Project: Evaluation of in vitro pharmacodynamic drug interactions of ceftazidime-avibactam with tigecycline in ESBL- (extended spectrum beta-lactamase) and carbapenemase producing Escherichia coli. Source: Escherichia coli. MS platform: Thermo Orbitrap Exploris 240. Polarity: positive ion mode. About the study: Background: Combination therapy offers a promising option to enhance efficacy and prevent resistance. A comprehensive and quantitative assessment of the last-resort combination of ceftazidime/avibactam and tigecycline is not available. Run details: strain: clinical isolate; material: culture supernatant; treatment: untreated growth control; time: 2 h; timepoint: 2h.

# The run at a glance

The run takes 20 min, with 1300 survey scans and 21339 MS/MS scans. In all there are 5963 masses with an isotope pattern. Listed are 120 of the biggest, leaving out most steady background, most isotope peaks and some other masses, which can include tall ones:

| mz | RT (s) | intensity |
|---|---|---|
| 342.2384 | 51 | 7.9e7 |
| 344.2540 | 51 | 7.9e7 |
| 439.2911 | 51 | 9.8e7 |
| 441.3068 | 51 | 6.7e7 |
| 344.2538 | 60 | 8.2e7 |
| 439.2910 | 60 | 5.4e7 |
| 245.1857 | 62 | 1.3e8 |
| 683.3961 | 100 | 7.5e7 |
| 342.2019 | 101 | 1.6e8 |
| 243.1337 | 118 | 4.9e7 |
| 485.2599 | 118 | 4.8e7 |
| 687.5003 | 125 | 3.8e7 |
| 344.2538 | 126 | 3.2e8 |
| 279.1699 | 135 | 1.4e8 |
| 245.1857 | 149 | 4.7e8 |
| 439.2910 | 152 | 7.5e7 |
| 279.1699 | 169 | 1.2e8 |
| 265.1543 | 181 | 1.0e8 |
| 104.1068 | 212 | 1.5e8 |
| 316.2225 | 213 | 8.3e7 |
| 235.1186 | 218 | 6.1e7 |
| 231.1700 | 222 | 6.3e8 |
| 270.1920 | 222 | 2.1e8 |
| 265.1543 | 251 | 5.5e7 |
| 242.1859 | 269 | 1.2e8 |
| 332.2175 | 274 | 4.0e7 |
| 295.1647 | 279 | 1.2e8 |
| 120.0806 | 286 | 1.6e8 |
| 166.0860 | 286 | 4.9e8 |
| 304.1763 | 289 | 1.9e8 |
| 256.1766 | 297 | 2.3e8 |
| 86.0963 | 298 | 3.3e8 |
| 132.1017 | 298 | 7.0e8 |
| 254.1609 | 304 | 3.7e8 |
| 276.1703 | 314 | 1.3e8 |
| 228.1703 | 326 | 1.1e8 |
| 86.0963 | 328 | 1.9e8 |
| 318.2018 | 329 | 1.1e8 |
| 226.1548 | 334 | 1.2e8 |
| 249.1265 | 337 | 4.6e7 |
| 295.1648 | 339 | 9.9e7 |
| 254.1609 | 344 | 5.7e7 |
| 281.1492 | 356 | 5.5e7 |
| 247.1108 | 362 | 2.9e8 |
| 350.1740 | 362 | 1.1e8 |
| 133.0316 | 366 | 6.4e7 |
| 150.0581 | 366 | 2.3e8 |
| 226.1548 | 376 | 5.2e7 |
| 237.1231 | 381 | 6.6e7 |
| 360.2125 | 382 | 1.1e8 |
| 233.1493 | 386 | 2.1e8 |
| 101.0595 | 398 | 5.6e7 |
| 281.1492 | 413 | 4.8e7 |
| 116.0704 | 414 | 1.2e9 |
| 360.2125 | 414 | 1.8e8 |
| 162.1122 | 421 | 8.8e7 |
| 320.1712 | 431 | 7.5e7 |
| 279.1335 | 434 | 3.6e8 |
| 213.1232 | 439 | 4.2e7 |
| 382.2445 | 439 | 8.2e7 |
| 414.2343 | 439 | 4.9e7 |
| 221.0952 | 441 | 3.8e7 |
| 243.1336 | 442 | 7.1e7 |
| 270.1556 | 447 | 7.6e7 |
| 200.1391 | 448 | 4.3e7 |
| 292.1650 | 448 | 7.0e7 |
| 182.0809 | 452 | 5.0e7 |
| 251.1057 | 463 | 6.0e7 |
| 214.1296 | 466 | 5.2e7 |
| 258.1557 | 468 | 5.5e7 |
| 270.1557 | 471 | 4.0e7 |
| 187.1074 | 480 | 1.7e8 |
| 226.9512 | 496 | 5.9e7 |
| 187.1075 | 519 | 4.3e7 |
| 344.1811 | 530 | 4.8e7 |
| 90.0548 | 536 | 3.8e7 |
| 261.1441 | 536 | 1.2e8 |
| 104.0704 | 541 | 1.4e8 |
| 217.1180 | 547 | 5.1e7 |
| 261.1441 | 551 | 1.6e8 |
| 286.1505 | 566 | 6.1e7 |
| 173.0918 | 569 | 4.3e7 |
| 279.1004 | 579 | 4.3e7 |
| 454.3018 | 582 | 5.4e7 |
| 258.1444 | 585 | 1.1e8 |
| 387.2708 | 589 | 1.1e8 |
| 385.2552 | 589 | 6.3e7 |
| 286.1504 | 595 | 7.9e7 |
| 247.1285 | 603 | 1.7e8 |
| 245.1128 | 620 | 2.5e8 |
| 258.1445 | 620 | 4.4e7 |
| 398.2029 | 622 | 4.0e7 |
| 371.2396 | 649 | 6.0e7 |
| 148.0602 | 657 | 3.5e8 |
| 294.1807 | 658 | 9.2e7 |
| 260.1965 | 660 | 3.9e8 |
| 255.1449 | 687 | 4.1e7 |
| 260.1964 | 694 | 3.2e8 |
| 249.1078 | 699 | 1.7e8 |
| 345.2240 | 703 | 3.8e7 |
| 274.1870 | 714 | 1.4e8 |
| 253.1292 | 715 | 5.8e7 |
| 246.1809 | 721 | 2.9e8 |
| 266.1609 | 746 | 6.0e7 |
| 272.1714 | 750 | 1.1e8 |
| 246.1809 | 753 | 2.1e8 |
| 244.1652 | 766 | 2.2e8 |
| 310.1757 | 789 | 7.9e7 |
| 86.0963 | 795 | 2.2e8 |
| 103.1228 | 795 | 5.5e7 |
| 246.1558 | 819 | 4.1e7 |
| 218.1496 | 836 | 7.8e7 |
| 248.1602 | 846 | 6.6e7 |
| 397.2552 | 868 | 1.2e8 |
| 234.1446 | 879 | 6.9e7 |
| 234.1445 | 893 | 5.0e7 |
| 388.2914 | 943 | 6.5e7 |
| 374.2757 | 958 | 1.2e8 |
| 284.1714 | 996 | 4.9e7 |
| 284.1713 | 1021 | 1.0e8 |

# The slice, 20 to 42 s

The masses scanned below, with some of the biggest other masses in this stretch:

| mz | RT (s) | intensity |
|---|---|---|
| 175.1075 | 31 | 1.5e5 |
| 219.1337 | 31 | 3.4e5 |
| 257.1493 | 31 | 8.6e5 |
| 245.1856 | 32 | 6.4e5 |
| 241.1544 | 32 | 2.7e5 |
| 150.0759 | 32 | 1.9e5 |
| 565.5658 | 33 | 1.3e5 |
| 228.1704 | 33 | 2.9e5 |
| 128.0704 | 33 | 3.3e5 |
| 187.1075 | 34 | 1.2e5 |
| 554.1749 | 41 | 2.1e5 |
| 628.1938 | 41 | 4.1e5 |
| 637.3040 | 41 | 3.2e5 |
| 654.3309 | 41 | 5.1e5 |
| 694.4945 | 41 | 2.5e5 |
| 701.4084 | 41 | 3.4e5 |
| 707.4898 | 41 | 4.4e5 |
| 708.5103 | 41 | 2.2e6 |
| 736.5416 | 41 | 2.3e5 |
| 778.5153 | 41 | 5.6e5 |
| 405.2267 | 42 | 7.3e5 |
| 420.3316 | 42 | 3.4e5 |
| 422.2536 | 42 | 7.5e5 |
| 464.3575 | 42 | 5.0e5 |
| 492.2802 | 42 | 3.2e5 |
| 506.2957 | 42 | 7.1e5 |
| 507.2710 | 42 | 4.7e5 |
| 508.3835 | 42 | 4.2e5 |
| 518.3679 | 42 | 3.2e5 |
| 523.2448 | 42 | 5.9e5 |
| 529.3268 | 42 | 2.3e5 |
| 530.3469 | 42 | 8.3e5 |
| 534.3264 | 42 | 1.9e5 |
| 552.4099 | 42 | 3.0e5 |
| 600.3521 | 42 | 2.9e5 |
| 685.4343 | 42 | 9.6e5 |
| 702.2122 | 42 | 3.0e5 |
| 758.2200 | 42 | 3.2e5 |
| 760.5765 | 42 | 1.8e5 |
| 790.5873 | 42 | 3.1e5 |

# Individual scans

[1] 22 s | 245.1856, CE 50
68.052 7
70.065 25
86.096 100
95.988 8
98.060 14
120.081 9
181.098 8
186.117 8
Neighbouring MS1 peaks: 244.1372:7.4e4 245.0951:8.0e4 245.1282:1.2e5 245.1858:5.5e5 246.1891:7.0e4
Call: Tentatively H-Leu-Ile-OH, CCC(C)C(NC(=O)C(N)CC(C)C)C(=O)O or a related isomer (C12H24N2O3, [M+H]+). Confidence 0.55. Class: Carboxylic acids and derivatives.
Annotated peaks: 70.065 C4H8N+ | 86.096 C5H12N+ | 98.060 C5H8NO+ | 120.081 C8H10N+

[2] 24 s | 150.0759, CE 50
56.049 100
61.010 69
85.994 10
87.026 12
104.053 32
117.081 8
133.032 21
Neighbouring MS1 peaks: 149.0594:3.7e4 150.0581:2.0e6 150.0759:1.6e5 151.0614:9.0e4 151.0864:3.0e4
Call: Ion C5H12NO4+, likely [M+H]+ of C5H11NO4; structure open. Much of the strong signal is not assigned to this ion. The spectrum may be mixed.

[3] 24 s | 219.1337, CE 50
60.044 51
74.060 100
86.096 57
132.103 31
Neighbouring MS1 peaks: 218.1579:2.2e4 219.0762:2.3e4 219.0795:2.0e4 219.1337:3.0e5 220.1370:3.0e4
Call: Ion C9H19N2O4+, likely [M+H]+ of C9H18N2O4; structure open. Confidence 1.00. Class: Carboxylic acids and derivatives.
Annotated peaks: 60.044 C2H6NO+ | 74.060 C3H8NO+ | 86.096 C5H12N+

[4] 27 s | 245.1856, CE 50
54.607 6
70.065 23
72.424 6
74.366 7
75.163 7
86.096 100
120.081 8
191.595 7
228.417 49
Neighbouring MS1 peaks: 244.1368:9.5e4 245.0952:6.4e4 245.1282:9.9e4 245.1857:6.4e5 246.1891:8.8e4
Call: Tentatively H-Leu-Ile-OH, CCC(C)C(NC(=O)C(N)CC(C)C)C(=O)O or a related isomer (C12H24N2O3, [M+H]+). Confidence 0.57. Class: Carboxylic acids and derivatives.
Annotated peaks: 70.065 C4H8N+ | 86.096 C5H12N+ | 120.081 C8H10N+

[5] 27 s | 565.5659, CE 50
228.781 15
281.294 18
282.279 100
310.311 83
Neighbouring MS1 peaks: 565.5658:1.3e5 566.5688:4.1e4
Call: Tentatively N-[2-(hexadecanoylamino)ethyl]octadecanamide, CCCCCCCCCCCCCCCCCC(=O)NCCNC(=O)CCCCCCCCCCCCCCC or a related isomer (C36H72N2O2, [M+H]+). Confidence 0.50.
Annotated peaks: 282.279 C18H36NO+ | 310.311 C20H40NO+
Possible structures for C36H72N2O2 [M+H]+ (probability): N-[2-(hexadecanoylamino)ethyl]octadecanamide, CCCCCCCCCCCCCCCCCC(=O)NCCNC(=O)CCCCCCCCCCCCCCC 0.37 | not listed 0.63

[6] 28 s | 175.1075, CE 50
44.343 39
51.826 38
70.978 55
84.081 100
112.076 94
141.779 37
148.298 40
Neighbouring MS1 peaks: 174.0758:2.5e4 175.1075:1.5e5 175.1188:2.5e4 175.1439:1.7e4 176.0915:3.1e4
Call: Ion C7H15N2O3+, likely [M+H]+ of C7H14N2O3; structure open. Much of the strong signal is not assigned to this ion.

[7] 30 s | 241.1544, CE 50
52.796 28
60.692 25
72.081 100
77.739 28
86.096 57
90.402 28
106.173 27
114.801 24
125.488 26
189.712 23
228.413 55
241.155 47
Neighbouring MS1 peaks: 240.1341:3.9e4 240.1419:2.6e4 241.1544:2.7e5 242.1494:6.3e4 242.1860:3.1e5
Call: Ion C12H21N2O3+, likely [M+H]+ of C12H20N2O3; structure open. Much of the strong signal is not assigned to this ion.

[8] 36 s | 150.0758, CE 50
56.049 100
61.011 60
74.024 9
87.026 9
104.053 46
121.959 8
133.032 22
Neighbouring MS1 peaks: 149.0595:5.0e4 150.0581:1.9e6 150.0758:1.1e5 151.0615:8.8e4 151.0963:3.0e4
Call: Ion C5H12NO4+, likely [M+H]+ of C5H11NO4; structure open. Much of the strong signal is not assigned to this ion. The spectrum may be mixed.

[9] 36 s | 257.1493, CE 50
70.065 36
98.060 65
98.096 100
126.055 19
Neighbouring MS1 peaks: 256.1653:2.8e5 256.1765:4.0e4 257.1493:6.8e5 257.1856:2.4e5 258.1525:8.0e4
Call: Ion C12H21N2O4+, likely [M+H]+ of C12H20N2O4; structure open. Confidence 0.89. Class: Carboxylic acids and derivatives.
Annotated peaks: 70.065 C4H8N+ | 98.060 C5H8NO+ | 98.096 C6H12N+ | 126.055 C6H8NO2+

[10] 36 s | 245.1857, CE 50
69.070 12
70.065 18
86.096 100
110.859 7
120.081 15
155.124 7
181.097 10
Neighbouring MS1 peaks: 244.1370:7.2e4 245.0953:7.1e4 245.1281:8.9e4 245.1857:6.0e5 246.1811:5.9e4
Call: Tentatively H-Leu-Ile-OH, CCC(C)C(NC(=O)C(N)CC(C)C)C(=O)O or a related isomer (C12H24N2O3, [M+H]+). Confidence 0.57. Class: Carboxylic acids and derivatives.
Annotated peaks: 69.070 C5H9+ | 70.065 C4H8N+ | 86.096 C5H12N+ | 120.081 C8H10N+

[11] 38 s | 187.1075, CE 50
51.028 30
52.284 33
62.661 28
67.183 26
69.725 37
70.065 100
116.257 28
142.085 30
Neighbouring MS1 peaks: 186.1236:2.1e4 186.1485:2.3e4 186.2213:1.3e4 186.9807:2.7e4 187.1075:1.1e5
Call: Ion C8H15N2O3+, likely [M+H]+ of C8H14N2O3; structure open. Much of the strong signal is not assigned to this ion.

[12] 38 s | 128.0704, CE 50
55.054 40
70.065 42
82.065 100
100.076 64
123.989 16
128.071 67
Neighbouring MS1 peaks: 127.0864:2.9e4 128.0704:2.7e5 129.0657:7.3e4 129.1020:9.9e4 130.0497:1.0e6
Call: Ion C6H10NO2+, likely [M+H]+ of C6H9NO2; structure open. Confidence 0.80.
Annotated peaks: 55.054 C4H7+ loss of C2H3NO2 | 70.065 C4H8N+ loss of C2H2O2 | 82.065 C5H8N+ loss of CH2O2 | 100.076 C5H10NO+ loss of CO | 128.071 C6H10NO2+ precursor

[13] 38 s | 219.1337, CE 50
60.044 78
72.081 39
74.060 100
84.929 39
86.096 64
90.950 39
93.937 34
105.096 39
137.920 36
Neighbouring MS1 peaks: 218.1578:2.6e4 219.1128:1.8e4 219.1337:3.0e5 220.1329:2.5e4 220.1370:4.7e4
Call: Ion formula C9H19N2O4+; adduct and structure open. Confidence 0.96. Class: Carboxylic acids and derivatives.
Annotated peaks: 60.044 C2H6NO+ | 72.081 C4H10N+ | 74.060 C3H8NO+ | 86.096 C5H12N+
Possible structures for C9H18N2O4 [M+H]+ (probability): valylthreonine, CC(C)C(N)C(=O)NC(C(=O)O)C(C)O 0.11 | Serylleucine, CC(C)CC(NC(=O)C(N)CO)C(=O)O 0.06 | not listed 0.83

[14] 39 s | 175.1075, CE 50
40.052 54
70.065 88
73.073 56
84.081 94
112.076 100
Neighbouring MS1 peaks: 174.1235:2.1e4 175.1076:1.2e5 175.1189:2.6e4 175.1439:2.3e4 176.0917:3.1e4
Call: Ion C7H15N2O3+, likely [M+H]+ of C7H14N2O3; structure open. Confidence 0.91. Class: Carboxylic acids and derivatives.
Annotated peaks: 70.065 C4H8N+ | 84.081 C5H10N+ loss of C2H5NO3 | 112.076 C6H10NO+ loss of CH5NO2
Possible structures for C7H14N2O3 [M+H]+ (probability): N-epsilon-Formyl-L-lysine, NC(CCCCNC=O)C(=O)O 0.25 | 2,5-diamino-6-oxoheptanoic acid, CC(=O)C(N)CCC(N)C(=O)O 0.03 | not listed 0.72

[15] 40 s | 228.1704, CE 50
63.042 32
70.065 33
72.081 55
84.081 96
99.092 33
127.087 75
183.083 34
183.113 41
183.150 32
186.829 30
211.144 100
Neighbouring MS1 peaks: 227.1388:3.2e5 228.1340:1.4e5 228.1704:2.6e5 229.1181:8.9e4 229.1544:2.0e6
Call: Ion formula C11H22N3O2+; adduct and structure open. Confidence 0.97.
Annotated peaks: 70.065 C4H8N+ | 72.081 C4H10N+ | 84.081 C5H10N+ | 99.092 C5H11N2+ | 127.087 C6H11N2O+ | 183.113 C9H15N2O2+ loss of C2H7N | 211.144 C11H19N2O2+ loss of NH3

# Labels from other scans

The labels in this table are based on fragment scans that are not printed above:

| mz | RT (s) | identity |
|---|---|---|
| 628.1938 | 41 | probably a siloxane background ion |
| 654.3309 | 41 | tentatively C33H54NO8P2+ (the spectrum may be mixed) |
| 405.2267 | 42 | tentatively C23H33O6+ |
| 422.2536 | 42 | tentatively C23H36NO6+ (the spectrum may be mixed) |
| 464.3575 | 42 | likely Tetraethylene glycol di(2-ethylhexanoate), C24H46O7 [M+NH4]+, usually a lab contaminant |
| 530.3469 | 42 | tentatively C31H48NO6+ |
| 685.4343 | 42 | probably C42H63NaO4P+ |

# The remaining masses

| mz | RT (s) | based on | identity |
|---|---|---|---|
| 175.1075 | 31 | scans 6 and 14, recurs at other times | probably C7H14N2O3 [M+H]+ (the spectrum may be mixed) (perhaps background, or a peak's tail) |
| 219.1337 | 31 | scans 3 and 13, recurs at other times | probably C9H18N2O4 [M+H]+ (perhaps background, or a peak's tail) |
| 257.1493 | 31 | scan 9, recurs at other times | probably C12H20N2O4 [M+H]+ (perhaps background, or a peak's tail) |
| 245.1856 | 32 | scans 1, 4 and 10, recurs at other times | tentatively H-Leu-Ile-OH or an isomer, C12H24N2O3 [M+H]+ (perhaps background, or a peak's tail) |
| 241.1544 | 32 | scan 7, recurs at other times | probably C12H20N2O3 [M+H]+ (the spectrum may be mixed) (perhaps background, or a peak's tail) |
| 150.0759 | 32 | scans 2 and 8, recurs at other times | probably C5H11NO4 [M+H]+ (the spectrum may be mixed) (perhaps background, or a peak's tail) |
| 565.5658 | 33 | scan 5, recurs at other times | tentatively N-[2-(hexadecanoylamino)ethyl]octadecanamide or an isomer, C36H72N2O2 [M+H]+, usually a lab contaminant (perhaps background, or a peak's tail) |
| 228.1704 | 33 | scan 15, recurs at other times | C11H22N3O2+ (perhaps background, or a peak's tail) |
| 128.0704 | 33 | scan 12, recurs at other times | probably C6H9NO2 [M+H]+ (perhaps background, or a peak's tail) |
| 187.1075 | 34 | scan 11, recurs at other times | probably C8H14N2O3 [M+H]+ (the spectrum may be mixed) (perhaps background, or a peak's tail) |
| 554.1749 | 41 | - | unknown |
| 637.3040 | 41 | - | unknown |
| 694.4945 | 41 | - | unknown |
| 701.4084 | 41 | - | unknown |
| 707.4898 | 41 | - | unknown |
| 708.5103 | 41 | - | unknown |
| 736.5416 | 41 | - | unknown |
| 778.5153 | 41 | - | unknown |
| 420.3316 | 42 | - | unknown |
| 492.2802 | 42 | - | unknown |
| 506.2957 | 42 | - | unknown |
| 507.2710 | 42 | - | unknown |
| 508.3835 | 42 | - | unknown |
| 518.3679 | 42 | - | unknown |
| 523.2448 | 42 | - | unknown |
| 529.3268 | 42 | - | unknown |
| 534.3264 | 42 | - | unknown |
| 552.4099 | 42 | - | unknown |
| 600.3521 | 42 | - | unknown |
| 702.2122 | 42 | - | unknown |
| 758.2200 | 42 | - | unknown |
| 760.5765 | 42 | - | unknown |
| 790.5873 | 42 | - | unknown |